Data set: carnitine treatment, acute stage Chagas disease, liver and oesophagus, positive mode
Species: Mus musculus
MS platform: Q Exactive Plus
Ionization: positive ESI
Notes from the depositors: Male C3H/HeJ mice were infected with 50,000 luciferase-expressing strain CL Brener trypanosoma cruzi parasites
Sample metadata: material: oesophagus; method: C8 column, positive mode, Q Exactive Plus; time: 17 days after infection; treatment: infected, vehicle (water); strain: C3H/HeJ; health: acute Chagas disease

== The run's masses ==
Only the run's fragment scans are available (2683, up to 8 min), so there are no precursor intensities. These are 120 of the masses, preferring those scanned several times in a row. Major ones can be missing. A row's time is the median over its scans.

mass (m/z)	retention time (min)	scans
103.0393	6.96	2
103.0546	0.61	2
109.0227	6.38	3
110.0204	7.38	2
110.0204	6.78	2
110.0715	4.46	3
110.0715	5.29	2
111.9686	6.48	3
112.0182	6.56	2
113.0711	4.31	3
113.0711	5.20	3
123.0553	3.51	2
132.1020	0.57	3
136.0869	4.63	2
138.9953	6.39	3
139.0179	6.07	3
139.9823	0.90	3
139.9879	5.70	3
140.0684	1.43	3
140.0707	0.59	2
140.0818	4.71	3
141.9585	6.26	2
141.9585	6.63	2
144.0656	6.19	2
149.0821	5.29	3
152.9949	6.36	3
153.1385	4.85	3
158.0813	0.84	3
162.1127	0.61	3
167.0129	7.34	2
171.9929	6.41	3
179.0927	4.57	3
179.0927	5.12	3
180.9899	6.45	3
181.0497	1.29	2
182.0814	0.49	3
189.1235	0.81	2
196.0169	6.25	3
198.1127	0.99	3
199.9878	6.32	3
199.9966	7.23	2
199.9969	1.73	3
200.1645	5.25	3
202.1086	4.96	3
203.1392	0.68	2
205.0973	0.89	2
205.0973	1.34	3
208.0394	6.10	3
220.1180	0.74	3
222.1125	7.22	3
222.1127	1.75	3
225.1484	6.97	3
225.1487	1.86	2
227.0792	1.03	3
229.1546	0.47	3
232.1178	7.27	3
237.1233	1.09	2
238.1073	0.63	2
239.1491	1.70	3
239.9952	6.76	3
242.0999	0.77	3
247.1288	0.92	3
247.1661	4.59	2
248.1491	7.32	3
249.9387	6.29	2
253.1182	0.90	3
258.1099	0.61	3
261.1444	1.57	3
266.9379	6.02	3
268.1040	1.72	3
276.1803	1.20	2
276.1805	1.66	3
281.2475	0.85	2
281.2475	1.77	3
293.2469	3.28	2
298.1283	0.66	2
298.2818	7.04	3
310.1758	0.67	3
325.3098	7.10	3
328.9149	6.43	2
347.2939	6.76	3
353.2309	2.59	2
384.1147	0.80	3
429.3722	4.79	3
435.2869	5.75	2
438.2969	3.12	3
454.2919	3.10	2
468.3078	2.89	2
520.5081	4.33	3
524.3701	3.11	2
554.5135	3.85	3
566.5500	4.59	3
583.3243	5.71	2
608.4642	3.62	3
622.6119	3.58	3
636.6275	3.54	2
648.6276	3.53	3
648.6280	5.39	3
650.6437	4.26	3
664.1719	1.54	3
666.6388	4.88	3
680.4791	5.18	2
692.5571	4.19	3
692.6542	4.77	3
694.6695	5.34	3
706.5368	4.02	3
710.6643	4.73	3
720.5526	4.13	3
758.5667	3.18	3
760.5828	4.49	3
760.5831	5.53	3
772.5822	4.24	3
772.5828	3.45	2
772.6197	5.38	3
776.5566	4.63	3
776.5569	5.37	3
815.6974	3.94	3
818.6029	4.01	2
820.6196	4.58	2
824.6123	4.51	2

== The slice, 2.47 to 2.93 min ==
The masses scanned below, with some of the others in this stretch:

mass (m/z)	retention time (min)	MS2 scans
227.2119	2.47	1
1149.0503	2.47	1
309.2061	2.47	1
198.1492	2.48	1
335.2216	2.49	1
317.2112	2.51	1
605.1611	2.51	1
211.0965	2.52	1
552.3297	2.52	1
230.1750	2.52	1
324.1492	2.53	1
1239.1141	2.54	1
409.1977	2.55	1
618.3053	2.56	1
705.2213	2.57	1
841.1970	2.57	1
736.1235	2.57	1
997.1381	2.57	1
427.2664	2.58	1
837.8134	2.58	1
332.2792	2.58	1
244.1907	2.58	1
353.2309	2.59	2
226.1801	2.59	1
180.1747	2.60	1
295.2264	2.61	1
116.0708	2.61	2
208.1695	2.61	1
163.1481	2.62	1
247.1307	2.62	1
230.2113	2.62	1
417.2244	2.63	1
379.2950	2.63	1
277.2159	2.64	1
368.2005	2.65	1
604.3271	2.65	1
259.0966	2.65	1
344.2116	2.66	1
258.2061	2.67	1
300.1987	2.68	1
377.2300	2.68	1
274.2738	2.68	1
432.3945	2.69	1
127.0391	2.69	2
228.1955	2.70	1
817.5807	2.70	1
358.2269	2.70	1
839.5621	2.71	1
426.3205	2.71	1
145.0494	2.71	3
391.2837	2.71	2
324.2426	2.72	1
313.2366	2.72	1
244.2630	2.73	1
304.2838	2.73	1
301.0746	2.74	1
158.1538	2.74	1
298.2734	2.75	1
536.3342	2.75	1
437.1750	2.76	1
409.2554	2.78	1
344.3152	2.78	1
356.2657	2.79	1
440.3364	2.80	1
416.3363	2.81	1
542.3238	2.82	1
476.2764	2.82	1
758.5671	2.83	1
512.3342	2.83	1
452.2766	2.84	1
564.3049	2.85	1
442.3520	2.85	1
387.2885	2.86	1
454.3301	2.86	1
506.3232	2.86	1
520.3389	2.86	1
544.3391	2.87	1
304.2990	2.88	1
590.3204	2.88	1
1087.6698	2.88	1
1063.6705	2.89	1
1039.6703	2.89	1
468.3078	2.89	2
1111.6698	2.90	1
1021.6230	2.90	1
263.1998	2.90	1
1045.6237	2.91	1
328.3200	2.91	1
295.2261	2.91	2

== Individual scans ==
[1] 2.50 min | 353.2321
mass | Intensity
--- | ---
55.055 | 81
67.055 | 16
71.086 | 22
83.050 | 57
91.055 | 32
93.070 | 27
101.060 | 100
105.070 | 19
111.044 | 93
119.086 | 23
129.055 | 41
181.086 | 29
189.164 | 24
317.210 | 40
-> Composition C20H33O5+; not identified further.
Annotated peaks: 55.055: C4H7+; 67.055: C5H7+; 71.086: C5H11+; 83.050: C5H7O+; 91.055: C7H7+; 93.070: C7H9+; 101.060: C5H9O2+; 105.070: C8H9+; 111.044: C6H7O2+; 119.086: C9H11+; 129.055: C6H9O3+; 181.086: C10H13O3+ (C10H20O2 lost); 189.164: C14H21+ (C6H12O5 lost); 317.210: C20H29O3+ (2 H2O lost)

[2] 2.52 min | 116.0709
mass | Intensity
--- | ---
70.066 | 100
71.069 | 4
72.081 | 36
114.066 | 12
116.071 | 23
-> [M+H]+ of C5H9NO2; best candidate, uncertain: Proline, O=C(O)C1CCCN1. Class: Carboxylic acids and derivatives.
Possible structures for C5H9NO2 [M+H]+ (probability): Proline, O=C(O)C1CCCN1: 0.68; 2-imino-3-methylbutanoic acid, CC(C)C(=N)C(=O)O: 0.04; 2-(prop-1-enylamino)acetic acid, CC=CNCC(=O)O: 0.03; other: 0.25
Annotated peaks: 70.066: C4H8N+ (CH2O2 lost); 72.081: C4H10N+ (CO2 lost); 116.071: C5H10NO2+ (precursor)

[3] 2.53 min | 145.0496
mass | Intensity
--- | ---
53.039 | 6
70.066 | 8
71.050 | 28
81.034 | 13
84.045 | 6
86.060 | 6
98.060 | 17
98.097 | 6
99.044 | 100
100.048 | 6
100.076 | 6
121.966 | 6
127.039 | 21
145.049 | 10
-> Composition C6H9O4+; not identified further.
Annotated peaks: 53.039: C4H5+ (C2H4O4 lost); 71.050: C4H7O+ (C2H2O3 lost); 81.034: C5H5O+ (CH2O2 + H2O lost); 99.044: C5H7O2+ (CH2O2 lost); 127.039: C6H7O3+ (H2O lost); 145.049: C6H9O4+ (precursor)

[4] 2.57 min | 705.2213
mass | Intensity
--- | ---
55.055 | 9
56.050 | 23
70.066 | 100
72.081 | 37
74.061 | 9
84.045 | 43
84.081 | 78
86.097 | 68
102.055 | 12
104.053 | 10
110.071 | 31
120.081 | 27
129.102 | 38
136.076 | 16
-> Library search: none. Formula: undetermined. Fragments with one fitting formula: 120.081 C8H10N+, 110.071 C5H8N3+, 102.055 C4H8NO2+, 86.097 C5H12N+, 84.081 C5H10N+, 84.045 C4H6NO+, 74.061 C3H8NO+, 72.081 C4H10N+, 70.066 C4H8N+, 56.050 C3H6N+, 55.055 C4H7+. Commonly read as 120.081 (phenylalanine immonium), 110.071 (histidine immonium), 84.081 (lysine or pipecolate immonium), though other structures fit.

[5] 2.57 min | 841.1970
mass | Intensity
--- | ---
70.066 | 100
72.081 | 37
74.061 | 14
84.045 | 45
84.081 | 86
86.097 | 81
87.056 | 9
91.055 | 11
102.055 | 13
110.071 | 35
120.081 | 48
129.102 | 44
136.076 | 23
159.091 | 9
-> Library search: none. Formula: undetermined. Fragments with one fitting formula: 159.091 C10H11N2+, 120.081 C8H10N+, 110.071 C5H8N3+, 102.055 C4H8NO2+, 91.055 C7H7+, 87.056 C3H7N2O+, 86.097 C5H12N+, 84.081 C5H10N+, 84.045 C4H6NO+, 74.061 C3H8NO+, 72.081 C4H10N+, 70.066 C4H8N+. Commonly read as 120.081 (phenylalanine immonium), 110.071 (histidine immonium), 86.097 (leucine or isoleucine immonium), though other structures fit.

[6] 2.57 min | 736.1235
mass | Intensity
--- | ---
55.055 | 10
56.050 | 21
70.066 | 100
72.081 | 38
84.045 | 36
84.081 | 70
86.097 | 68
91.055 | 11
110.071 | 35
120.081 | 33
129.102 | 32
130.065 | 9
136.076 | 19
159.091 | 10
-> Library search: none. Formula: undetermined. Fragments with one fitting formula: 159.091 C10H11N2+, 130.065 C9H8N+, 120.081 C8H10N+, 110.071 C5H8N3+, 91.055 C7H7+, 86.097 C5H12N+, 84.081 C5H10N+, 84.045 C4H6NO+, 72.081 C4H10N+, 70.066 C4H8N+, 56.050 C3H6N+, 55.055 C4H7+. Commonly read as 120.081 (phenylalanine immonium), 110.071 (histidine immonium), 84.081 (lysine or pipecolate immonium), though other structures fit.

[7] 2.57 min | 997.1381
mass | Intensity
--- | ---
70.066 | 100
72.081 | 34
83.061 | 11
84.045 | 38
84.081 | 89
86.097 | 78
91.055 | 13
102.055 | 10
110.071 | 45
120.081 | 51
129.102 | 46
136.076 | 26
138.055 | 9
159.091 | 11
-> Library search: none. Formula: undetermined. Fragments with one fitting formula: 159.091 C10H11N2+, 120.081 C8H10N+, 110.071 C5H8N3+, 102.055 C4H8NO2+, 91.055 C7H7+, 86.097 C5H12N+, 84.081 C5H10N+, 84.045 C4H6NO+, 83.061 C4H7N2+, 72.081 C4H10N+, 70.066 C4H8N+. Commonly read as 120.081 (phenylalanine immonium), 110.071 (histidine immonium), 86.097 (leucine or isoleucine immonium), though other structures fit.

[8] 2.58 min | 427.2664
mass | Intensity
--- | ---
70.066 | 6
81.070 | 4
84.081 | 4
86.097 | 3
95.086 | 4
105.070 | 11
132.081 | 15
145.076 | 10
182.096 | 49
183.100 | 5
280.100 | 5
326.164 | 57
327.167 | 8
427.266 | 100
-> Composition C21H40NaO7+; not identified further. Another ion of the same compound would help confirm this. Some main peaks are unassigned, so the spectrum may be mixed.

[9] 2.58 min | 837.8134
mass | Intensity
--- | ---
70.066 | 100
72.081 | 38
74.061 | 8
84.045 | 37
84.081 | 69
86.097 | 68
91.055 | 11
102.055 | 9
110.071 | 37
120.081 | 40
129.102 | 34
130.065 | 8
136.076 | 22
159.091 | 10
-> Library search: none. Formula: undetermined. Fragments with one fitting formula: 159.091 C10H11N2+, 130.065 C9H8N+, 120.081 C8H10N+, 110.071 C5H8N3+, 102.055 C4H8NO2+, 91.055 C7H7+, 86.097 C5H12N+, 84.081 C5H10N+, 84.045 C4H6NO+, 74.061 C3H8NO+, 72.081 C4H10N+, 70.066 C4H8N+. Commonly read as 120.081 (phenylalanine immonium), 110.071 (histidine immonium), 86.097 (leucine or isoleucine immonium), though other structures fit.

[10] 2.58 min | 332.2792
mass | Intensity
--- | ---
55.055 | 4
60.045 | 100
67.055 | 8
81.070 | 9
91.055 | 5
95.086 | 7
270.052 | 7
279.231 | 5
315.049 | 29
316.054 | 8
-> Likely formula C18H37NO4 ([M+H]+, ion C18H38NO4+).
Annotated peaks: 55.055: C4H7+; 60.045: C2H6NO+; 67.055: C5H7+; 81.070: C6H9+; 91.055: C7H7+; 95.086: C7H11+; 279.231: C18H31O2+ (2 H2O + NH3 lost)

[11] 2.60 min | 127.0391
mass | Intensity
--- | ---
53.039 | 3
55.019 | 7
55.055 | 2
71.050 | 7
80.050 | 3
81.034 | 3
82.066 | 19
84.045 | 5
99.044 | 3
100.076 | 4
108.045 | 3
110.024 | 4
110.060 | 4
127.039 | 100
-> Best ion formula, uncertain: C6H7O3+.

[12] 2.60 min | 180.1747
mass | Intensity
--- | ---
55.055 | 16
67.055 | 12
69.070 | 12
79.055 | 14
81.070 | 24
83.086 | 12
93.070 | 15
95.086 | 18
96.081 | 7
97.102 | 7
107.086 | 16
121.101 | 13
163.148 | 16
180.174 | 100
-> Composition C12H22N+; not identified further.
Annotated peaks: 55.055: C4H7+ (C8H15N lost); 67.055: C5H7+ (C7H15N lost); 69.070: C5H9+ (C7H13N lost); 79.055: C6H7+ (C6H15N lost); 81.070: C6H9+ (C6H13N lost); 83.086: C6H11+ (C6H11N lost); 93.070: C7H9+ (C5H13N lost); 95.086: C7H11+ (C5H11N lost); 96.081: C6H10N+ (C6H12 lost); 97.102: C7H13+ (C5H9N lost); 107.086: C8H11+ (C4H11N lost); 121.101: C9H13+ (C3H9N lost); 163.148: C12H19+ (NH3 lost); 180.174: C12H22N+ (precursor)

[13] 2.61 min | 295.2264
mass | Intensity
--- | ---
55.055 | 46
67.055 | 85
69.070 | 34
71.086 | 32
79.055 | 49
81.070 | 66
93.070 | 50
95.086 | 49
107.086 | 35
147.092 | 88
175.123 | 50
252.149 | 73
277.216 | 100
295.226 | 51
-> Composition C18H31O3+; not identified further.
Annotated peaks: 55.055: C4H7+; 67.055: C5H7+; 69.070: C5H9+; 71.086: C5H11+; 79.055: C6H7+; 81.070: C6H9+; 93.070: C7H9+; 95.086: C7H11+; 107.086: C8H11+ (C10H20O3 lost); 277.216: C18H29O2+ (H2O lost); 295.226: C18H31O3+ (precursor)

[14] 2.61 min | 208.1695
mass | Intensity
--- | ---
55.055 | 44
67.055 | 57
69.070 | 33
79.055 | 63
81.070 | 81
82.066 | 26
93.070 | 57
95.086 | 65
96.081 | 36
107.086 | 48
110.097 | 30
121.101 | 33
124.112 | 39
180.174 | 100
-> Composition C13H22NO+; not identified further.
Annotated peaks: 55.055: C4H7+ (C9H15NO lost); 67.055: C5H7+ (C8H15NO lost); 69.070: C5H9+ (C8H13NO lost); 79.055: C6H7+ (C7H15NO lost); 81.070: C6H9+ (C7H13NO lost); 82.066: C5H8N+ (C8H14O lost); 93.070: C7H9+ (C6H13NO lost); 95.086: C7H11+ (C6H11NO lost); 96.081: C6H10N+ (C7H12O lost); 107.086: C8H11+ (C5H11NO lost); 110.097: C7H12N+ (C6H10O lost); 121.101: C9H13+ (C4H9NO lost); 124.112: C8H14N+ (C5H8O lost); 180.174: C12H22N+ (CO lost)

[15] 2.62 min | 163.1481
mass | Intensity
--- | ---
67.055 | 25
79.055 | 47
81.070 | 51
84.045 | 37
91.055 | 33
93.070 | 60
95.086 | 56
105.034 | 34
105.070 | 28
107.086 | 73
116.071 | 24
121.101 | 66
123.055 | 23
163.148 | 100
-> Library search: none. Formula: undetermined. Neutral losses: C3H6 to 121.101, C4H8 to 107.086, C5H8 to 95.086. Fragments with one fitting formula: 121.101 C9H13+, 107.086 C8H11+, 105.070 C8H9+, 95.086 C7H11+, 93.070 C7H9+, 91.055 C7H7+, 81.070 C6H9+, 79.055 C6H7+, 67.055 C5H7+. Commonly read as 91.055 (benzyl or tropylium), though other structures fit.

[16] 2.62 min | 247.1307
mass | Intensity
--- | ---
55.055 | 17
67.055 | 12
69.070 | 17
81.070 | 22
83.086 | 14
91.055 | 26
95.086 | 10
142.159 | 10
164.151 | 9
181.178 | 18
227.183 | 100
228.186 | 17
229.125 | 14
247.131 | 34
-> Composition C13H20NaO3+; not identified further. Another ion of the same compound would help confirm this.

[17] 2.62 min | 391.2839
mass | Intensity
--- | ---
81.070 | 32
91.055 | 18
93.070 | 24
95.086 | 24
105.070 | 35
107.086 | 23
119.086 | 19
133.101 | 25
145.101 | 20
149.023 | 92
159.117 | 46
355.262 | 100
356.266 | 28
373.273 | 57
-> Composition C24H39O4+; not identified further. Class: Steroids and steroid derivatives.
Annotated peaks: 81.070: C6H9+; 91.055: C7H7+; 93.070: C7H9+; 95.086: C7H11+; 105.070: C8H9+; 107.086: C8H11+; 119.086: C9H11+; 133.101: C10H13+; 145.101: C11H13+; 149.023: C8H5O3+; 159.117: C12H15+; 355.262: C24H35O2+ (2 H2O lost); 373.273: C24H37O3+ (H2O lost)

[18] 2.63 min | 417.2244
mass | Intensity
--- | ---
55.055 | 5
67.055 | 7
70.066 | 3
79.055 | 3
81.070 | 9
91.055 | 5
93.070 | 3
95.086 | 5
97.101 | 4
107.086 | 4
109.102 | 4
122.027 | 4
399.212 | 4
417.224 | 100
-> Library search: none. Ranked ion formulas (unconfirmed): C19H33N2O8+ 0.12. Fragments with one fitting formula: 109.102 C8H13+, 107.086 C8H11+, 97.101 C7H13+, 95.086 C7H11+, 93.070 C7H9+, 91.055 C7H7+, 81.070 C6H9+, 79.055 C6H7+, 70.066 C4H8N+, 67.055 C5H7+, 55.055 C4H7+. Commonly read as 91.055 (benzyl or tropylium), 70.066 (proline immonium), though other structures fit.

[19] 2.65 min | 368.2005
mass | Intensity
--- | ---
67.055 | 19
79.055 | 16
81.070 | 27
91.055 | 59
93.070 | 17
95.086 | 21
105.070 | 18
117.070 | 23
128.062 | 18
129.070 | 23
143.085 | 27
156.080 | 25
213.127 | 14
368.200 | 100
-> Best ion formula, uncertain: C26H26NO+.
Annotated peaks: 67.055: C5H7+; 79.055: C6H7+; 81.070: C6H9+; 91.055: C7H7+; 93.070: C7H9+; 95.086: C7H11+; 105.070: C8H9+; 117.070: C9H9+; 128.062: C10H8+•; 129.070: C10H9+; 143.085: C11H11+; 156.080: C11H10N+; 213.127: C15H17O+ (C11H9N lost); 368.200: C26H26NO+ (precursor)

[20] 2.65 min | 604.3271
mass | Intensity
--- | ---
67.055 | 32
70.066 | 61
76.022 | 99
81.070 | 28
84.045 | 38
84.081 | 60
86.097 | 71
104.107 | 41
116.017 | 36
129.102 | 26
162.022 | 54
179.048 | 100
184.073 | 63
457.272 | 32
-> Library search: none. Formula: undetermined. Fragments with one fitting formula: 104.107 C5H14NO+, 86.097 C5H12N+, 84.081 C5H10N+, 84.045 C4H6NO+, 81.070 C6H9+, 70.066 C4H8N+, 67.055 C5H7+. Commonly read as 104.107 (choline), 84.081 (lysine or pipecolate immonium), 84.045 (glutamate or glutamine fragment), though other structures fit.

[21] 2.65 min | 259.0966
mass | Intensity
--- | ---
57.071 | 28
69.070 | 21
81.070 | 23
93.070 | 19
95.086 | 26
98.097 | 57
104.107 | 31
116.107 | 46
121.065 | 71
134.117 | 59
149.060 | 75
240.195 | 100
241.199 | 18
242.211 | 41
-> Composition C15H15O4+; not identified further.

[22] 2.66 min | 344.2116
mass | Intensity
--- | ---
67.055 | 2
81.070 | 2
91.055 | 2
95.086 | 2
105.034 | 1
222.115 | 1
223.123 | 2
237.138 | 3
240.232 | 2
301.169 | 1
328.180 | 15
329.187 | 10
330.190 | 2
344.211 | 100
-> Best ion formula, uncertain: C23H26N3+.
Possible structures (probability): Methyl violet 2B free base, CN(C)c1ccc(C(=C2C=CC(=N)C=C2)c2ccc(N(C)C)cc2)cc1 as [M+H]+: 0.28; CNc1ccc(C(=C2C=CC(=[N+](C)C)C=C2)c2ccc(NC)cc2)cc1 as [M]+ (in silico): 0.07; other: 0.65
Annotated peaks: 67.055: C5H7+; 81.070: C6H9+; 91.055: C7H7+; 95.086: C7H11+; 223.123: C15H15N2+ (C8H11N lost); 237.138: C16H17N2+ (C7H9N lost); 301.169: C21H21N2+ (C2H5N lost); 328.180: C22H22N3+ (CH4 lost); 344.211: C23H26N3+ (precursor)

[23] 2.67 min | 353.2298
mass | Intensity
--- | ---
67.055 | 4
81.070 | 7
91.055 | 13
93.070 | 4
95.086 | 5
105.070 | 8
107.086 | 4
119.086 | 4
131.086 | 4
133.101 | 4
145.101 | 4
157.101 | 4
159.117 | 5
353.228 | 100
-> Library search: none. Formula: undetermined. Fragments with one fitting formula: 159.117 C12H15+, 157.101 C12H13+, 145.101 C11H13+, 133.101 C10H13+, 131.086 C10H11+, 119.086 C9H11+, 107.086 C8H11+, 105.070 C8H9+, 95.086 C7H11+, 93.070 C7H9+, 91.055 C7H7+, 81.070 C6H9+, 67.055 C5H7+. Commonly read as 91.055 (benzyl or tropylium), though other structures fit.

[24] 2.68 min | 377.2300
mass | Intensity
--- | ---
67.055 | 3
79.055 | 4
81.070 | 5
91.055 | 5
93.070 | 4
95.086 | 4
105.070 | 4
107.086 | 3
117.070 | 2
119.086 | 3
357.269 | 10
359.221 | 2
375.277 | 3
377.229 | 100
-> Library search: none. Formula: undetermined. Neutral losses: H2O to 359.221. Fragments with one fitting formula: 119.086 C9H11+, 117.070 C9H9+, 107.086 C8H11+, 105.070 C8H9+, 95.086 C7H11+, 93.070 C7H9+, 91.055 C7H7+, 81.070 C6H9+, 79.055 C6H7+, 67.055 C5H7+. Commonly read as 91.055 (benzyl or tropylium), though other structures fit.

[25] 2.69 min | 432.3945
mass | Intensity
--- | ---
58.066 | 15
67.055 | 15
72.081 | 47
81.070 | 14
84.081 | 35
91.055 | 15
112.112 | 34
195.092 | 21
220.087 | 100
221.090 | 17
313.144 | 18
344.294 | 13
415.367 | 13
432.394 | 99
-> Likely formula C27H49N3O ([M+H]+, ion C27H50N3O+). Class: Carboxylic acids and derivatives.
Annotated peaks: 58.066: C3H8N+; 67.055: C5H7+; 72.081: C4H10N+; 81.070: C6H9+; 84.081: C5H10N+; 91.055: C7H7+; 112.112: C7H14N+; 344.294: C23H38NO+ (C4H12N2 lost); 415.367: C27H47N2O+ (NH3 lost); 432.394: C27H50N3O+ (precursor)

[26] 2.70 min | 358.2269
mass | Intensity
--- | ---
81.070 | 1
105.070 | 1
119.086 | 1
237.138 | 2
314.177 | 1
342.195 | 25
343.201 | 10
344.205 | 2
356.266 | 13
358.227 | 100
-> Best ion formula, uncertain: C24H28N3+.
Annotated peaks: 81.070: C6H9+; 105.070: C8H9+; 119.086: C9H11+; 237.138: C16H17N2+ (C8H11N lost); 342.195: C23H24N3+ (CH4 lost); 358.227: C24H28N3+ (precursor)

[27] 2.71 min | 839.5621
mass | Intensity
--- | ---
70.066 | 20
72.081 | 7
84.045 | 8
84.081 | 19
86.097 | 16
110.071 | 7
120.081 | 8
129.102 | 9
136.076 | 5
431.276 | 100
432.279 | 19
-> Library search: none. Formula: undetermined. Fragments with one fitting formula: 120.081 C8H10N+, 110.071 C5H8N3+, 86.097 C5H12N+, 84.081 C5H10N+, 84.045 C4H6NO+, 72.081 C4H10N+, 70.066 C4H8N+. Commonly read as 84.081 (lysine or pipecolate immonium), 70.066 (proline immonium), though other structures fit.

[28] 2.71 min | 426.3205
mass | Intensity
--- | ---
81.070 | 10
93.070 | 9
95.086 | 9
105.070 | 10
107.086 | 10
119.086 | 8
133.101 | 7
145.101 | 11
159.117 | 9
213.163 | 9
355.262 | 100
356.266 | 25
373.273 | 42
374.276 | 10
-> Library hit: cholic acid; C24H40O5; [M+NH4]+; CC(CCC(=O)O)C1CCC2C3C(O)CC4CC(O)CCC4(C)C3CC(O)C12C. Belongs to Lipids and lipid-like molecules / Steroids and steroid derivatives.
Annotated peaks: 81.070: C6H9+; 93.070: C7H9+; 95.086: C7H11+; 105.070: C8H9+; 107.086: C8H11+; 119.086: C9H11+; 133.101: C10H13+; 145.101: C11H13+; 159.117: C12H15+; 213.163: C16H21+; 355.262: C24H35O2+; 373.273: C24H37O3+ (2 H2O + NH3 lost)

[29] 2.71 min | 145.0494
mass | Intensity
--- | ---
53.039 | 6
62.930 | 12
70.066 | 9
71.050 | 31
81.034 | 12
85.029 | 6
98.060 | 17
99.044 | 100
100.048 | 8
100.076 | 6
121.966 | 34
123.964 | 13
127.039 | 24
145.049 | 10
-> Composition C6H9O4+; not identified further.
Annotated peaks: 53.039: C4H5+ (C2H4O4 lost); 71.050: C4H7O+ (C2H2O3 lost); 81.034: C5H5O+ (CH2O2 + H2O lost); 85.029: C4H5O2+ (C2H4O2 lost); 99.044: C5H7O2+ (CH2O2 lost); 127.039: C6H7O3+ (H2O lost); 145.049: C6H9O4+ (precursor)

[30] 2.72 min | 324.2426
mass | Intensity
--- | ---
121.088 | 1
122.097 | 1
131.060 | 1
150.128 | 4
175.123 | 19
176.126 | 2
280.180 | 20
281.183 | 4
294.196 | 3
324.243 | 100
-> [M+H]+ of C21H29N3, probably 4-[4-(diethylamino)benzenecarboximidoyl]-N,N-diethylaniline, CCN(CC)c1ccc(C(=N)c2ccc(N(CC)CC)cc2)cc1. Class: Benzene and substituted derivatives.
Possible structures for C21H29N3 [M+H]+ (probability): 4-[4-(diethylamino)benzenecarboximidoyl]-N,N-diethylaniline, CCN(CC)c1ccc(C(=N)c2ccc(N(CC)CC)cc2)cc1: 0.72; 4-[[4-(diethylamino)phenyl]iminomethyl]-N,N-diethylaniline, CCN(CC)c1ccc(C=Nc2ccc(N(CC)CC)cc2)cc1: 0.03; other: 0.25
Annotated peaks: 122.097: C8H12N+; 131.060: C8H7N2+ (C13H23N lost); 150.128: C10H16N+ (*c1ccc(N(CC)CC)cc1); 175.123: C11H15N2+ (*C(=N)c1ccc(N(CC)CC)cc1); 280.180: C18H22N3+ (C3H8 lost); 294.196: C19H24N3+ (C2H6 lost); 324.243: C21H30N3+ (precursor)

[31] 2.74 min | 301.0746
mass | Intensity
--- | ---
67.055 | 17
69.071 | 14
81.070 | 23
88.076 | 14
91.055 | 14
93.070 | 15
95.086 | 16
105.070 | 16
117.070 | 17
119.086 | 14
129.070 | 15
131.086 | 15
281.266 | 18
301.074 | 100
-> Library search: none. Formula: undetermined. Fragments with one fitting formula: 131.086 C10H11+, 129.070 C10H9+, 119.086 C9H11+, 117.070 C9H9+, 105.070 C8H9+, 95.086 C7H11+, 93.070 C7H9+, 91.055 C7H7+, 88.076 C4H10NO+, 81.070 C6H9+, 69.071 C5H9+, 67.055 C5H7+. Commonly read as 91.055 (benzyl or tropylium), though other structures fit.

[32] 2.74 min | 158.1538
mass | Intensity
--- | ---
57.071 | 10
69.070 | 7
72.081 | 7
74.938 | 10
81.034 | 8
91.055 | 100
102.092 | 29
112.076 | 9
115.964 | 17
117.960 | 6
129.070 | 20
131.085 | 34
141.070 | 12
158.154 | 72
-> Likely formula C9H19NO ([M+H]+, ion C9H20NO+). Some main peaks are unassigned, so the spectrum may be mixed.

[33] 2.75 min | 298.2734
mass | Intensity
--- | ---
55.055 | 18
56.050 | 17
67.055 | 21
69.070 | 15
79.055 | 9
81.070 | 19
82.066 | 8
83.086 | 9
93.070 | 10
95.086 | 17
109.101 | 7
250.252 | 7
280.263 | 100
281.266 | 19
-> Probably SPB 18:2;O2, C18H35NO2, as [M+H]+.
Annotated peaks: 55.055: C4H7+; 56.050: C3H6N+; 67.055: C5H7+; 69.070: C5H9+; 79.055: C6H7+; 81.070: C6H9+; 82.066: C5H8N+; 83.086: C6H11+; 93.070: C7H9+; 95.086: C7H11+; 109.101: C8H13+ (C10H23NO2 lost); 250.252: C17H32N+ (CH4O2 lost); 280.263: C18H34NO+ (H2O lost)

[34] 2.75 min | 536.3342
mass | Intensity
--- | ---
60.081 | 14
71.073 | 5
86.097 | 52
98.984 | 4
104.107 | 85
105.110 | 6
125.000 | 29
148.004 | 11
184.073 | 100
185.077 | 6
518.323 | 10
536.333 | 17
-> Likely formula C26H50NO8P ([M+H]+, ion C26H51NO8P+). Class: Glycerophospholipids.
Annotated peaks: 60.081: C3H10N+; 86.097: C5H12N+; 98.984: H4O4P+; 104.107: C5H14NO+; 125.000: C2H6O4P+; 184.073: C5H15NO4P+; 518.323: C26H49NO7P+ (H2O lost); 536.333: C26H51NO8P+ (precursor)

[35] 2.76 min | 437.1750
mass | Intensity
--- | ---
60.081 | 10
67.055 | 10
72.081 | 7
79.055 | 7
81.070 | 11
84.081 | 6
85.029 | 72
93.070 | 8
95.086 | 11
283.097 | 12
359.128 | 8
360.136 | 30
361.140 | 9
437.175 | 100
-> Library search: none. Formula: undetermined. Neutral losses: C6H6 to 359.128. Fragments with one fitting formula: 95.086 C7H11+, 93.070 C7H9+, 85.029 C4H5O2+, 84.081 C5H10N+, 81.070 C6H9+, 79.055 C6H7+, 72.081 C4H10N+, 67.055 C5H7+, 60.081 C3H10N+. Commonly read as 85.029 (the acylcarnitine marker), though other structures fit.

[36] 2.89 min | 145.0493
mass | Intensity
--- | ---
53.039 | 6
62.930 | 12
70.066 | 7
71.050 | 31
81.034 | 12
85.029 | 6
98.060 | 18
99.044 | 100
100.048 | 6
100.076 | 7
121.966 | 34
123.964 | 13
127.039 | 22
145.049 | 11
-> Composition C6H9O4+; not identified further.
Annotated peaks: 53.039: C4H5+ (C2H4O4 lost); 71.050: C4H7O+ (C2H2O3 lost); 81.034: C5H5O+ (CH2O2 + H2O lost); 85.029: C4H5O2+ (C2H4O2 lost); 99.044: C5H7O2+ (CH2O2 lost); 127.039: C6H7O3+ (H2O lost); 145.049: C6H9O4+ (precursor)

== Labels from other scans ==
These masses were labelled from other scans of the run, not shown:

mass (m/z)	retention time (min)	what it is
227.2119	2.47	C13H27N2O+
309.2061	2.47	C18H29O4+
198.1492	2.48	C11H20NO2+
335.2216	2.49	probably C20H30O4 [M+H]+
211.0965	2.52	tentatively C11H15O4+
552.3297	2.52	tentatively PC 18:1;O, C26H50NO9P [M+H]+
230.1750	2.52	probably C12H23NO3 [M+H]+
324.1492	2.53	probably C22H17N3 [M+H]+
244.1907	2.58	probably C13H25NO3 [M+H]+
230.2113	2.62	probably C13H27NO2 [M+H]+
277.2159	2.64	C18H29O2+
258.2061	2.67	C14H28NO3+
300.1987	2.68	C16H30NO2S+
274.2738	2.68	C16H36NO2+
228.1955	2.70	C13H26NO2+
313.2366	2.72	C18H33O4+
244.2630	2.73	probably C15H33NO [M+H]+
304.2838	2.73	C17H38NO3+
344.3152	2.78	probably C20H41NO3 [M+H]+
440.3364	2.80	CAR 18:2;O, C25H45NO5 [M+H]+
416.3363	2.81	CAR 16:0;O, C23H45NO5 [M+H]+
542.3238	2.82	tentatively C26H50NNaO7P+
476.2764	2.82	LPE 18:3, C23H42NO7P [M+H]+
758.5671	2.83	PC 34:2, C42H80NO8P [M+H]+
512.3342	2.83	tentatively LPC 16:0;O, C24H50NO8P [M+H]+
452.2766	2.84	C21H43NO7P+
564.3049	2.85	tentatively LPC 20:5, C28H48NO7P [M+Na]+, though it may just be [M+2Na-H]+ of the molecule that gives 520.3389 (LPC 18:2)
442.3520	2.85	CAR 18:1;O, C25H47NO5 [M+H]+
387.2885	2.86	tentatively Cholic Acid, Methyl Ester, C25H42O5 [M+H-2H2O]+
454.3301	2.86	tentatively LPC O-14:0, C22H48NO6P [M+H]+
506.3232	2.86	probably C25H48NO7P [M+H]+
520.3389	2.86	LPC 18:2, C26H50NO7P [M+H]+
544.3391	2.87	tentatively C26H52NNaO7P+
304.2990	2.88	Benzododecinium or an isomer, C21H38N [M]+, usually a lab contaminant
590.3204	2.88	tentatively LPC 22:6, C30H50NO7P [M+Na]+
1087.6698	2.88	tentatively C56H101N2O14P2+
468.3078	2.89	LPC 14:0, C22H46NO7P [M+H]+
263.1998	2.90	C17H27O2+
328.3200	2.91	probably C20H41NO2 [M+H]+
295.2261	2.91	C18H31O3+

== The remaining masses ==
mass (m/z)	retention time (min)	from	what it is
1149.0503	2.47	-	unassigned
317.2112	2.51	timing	probably [M+H-H2O]+ of the molecule that gives 335.2216 (C20H30O4)
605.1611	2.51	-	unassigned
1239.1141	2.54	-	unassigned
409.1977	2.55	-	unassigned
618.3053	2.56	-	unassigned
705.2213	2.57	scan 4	unassigned
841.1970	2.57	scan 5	unassigned
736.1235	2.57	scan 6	unassigned
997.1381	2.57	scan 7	unassigned
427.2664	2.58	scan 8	probably C21H40NaO7+ (the spectrum may be mixed)
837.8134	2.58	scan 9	unassigned
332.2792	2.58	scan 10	probably C18H37NO4 [M+H]+
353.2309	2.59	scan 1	C20H33O5+
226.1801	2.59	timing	probably [M+H-H2O]+ of the molecule that gives 244.1907 (C13H25NO3)
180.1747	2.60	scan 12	C12H22N+
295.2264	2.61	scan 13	C18H31O3+
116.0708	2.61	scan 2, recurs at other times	tentatively Proline, C5H9NO2 [M+H]+ (perhaps background, or a peak's tail)
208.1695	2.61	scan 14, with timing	probably [M+H-2H2O]+ of the molecule that gives 244.1907 (C13H25NO3)
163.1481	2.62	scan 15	unassigned
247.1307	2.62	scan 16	probably C13H20NaO3+
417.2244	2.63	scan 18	unassigned
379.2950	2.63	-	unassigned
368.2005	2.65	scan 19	tentatively C26H26NO+
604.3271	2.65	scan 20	unassigned
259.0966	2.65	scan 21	probably C15H15O4+
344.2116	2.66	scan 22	tentatively C23H26N3+
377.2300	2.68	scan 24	unassigned
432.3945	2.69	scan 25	probably C27H49N3O [M+H]+
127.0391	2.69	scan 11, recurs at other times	tentatively C6H7O3+ (perhaps background, or a peak's tail)
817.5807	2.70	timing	probably [2M+H]+ of the molecule that gives 426.3205 (putatively cholic acid)
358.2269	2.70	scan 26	tentatively C24H28N3+
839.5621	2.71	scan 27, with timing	probably [2M+Na]+ of the molecule that gives 426.3205 (putatively cholic acid)
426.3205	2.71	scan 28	putatively cholic acid, C24H40O5 [M+NH4]+
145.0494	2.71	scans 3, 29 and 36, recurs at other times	C6H9O4+ (perhaps background, or a peak's tail)
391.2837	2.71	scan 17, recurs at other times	C24H39O4+ (perhaps background, or a peak's tail)
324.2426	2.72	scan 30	likely 4-[4-(diethylamino)benzenecarboximidoyl]-N,N-diethylaniline, C21H29N3 [M+H]+, usually a lab contaminant
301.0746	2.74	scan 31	unassigned
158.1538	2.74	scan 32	probably C9H19NO [M+H]+ (the spectrum may be mixed)
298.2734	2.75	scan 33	likely SPB 18:2;O2, C18H35NO2 [M+H]+
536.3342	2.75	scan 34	probably C26H50NO8P [M+H]+
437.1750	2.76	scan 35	unassigned
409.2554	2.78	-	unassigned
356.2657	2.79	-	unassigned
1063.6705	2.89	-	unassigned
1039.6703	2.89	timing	probably [2M+H]+ of the molecule that gives 520.3389 (LPC 18:2)
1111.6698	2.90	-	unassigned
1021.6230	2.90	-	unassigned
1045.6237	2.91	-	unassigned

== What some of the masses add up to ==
- At 2.49 min, 2 masses probably come from one molecule, C20H30O4: 335.2216 [M+H]+ and 317.2112 [M+H-H2O]+.
- At 2.58 min, 3 masses probably come from one molecule, C13H25NO3: 244.1907 [M+H]+, 226.1801 [M+H-H2O]+ and 208.1695 [M+H-2H2O]+.
- At 2.71 min, 3 masses probably come from one molecule, putatively cholic acid (C24H40O5): 426.3205 [M+NH4]+, 817.5807 [2M+H]+ and 839.5621 [2M+Na]+.
- At 2.86 min, 2 masses probably come from one molecule, LPC 18:2 (C26H50NO7P): 520.3389 [M+H]+ and 1039.6703 [2M+H]+.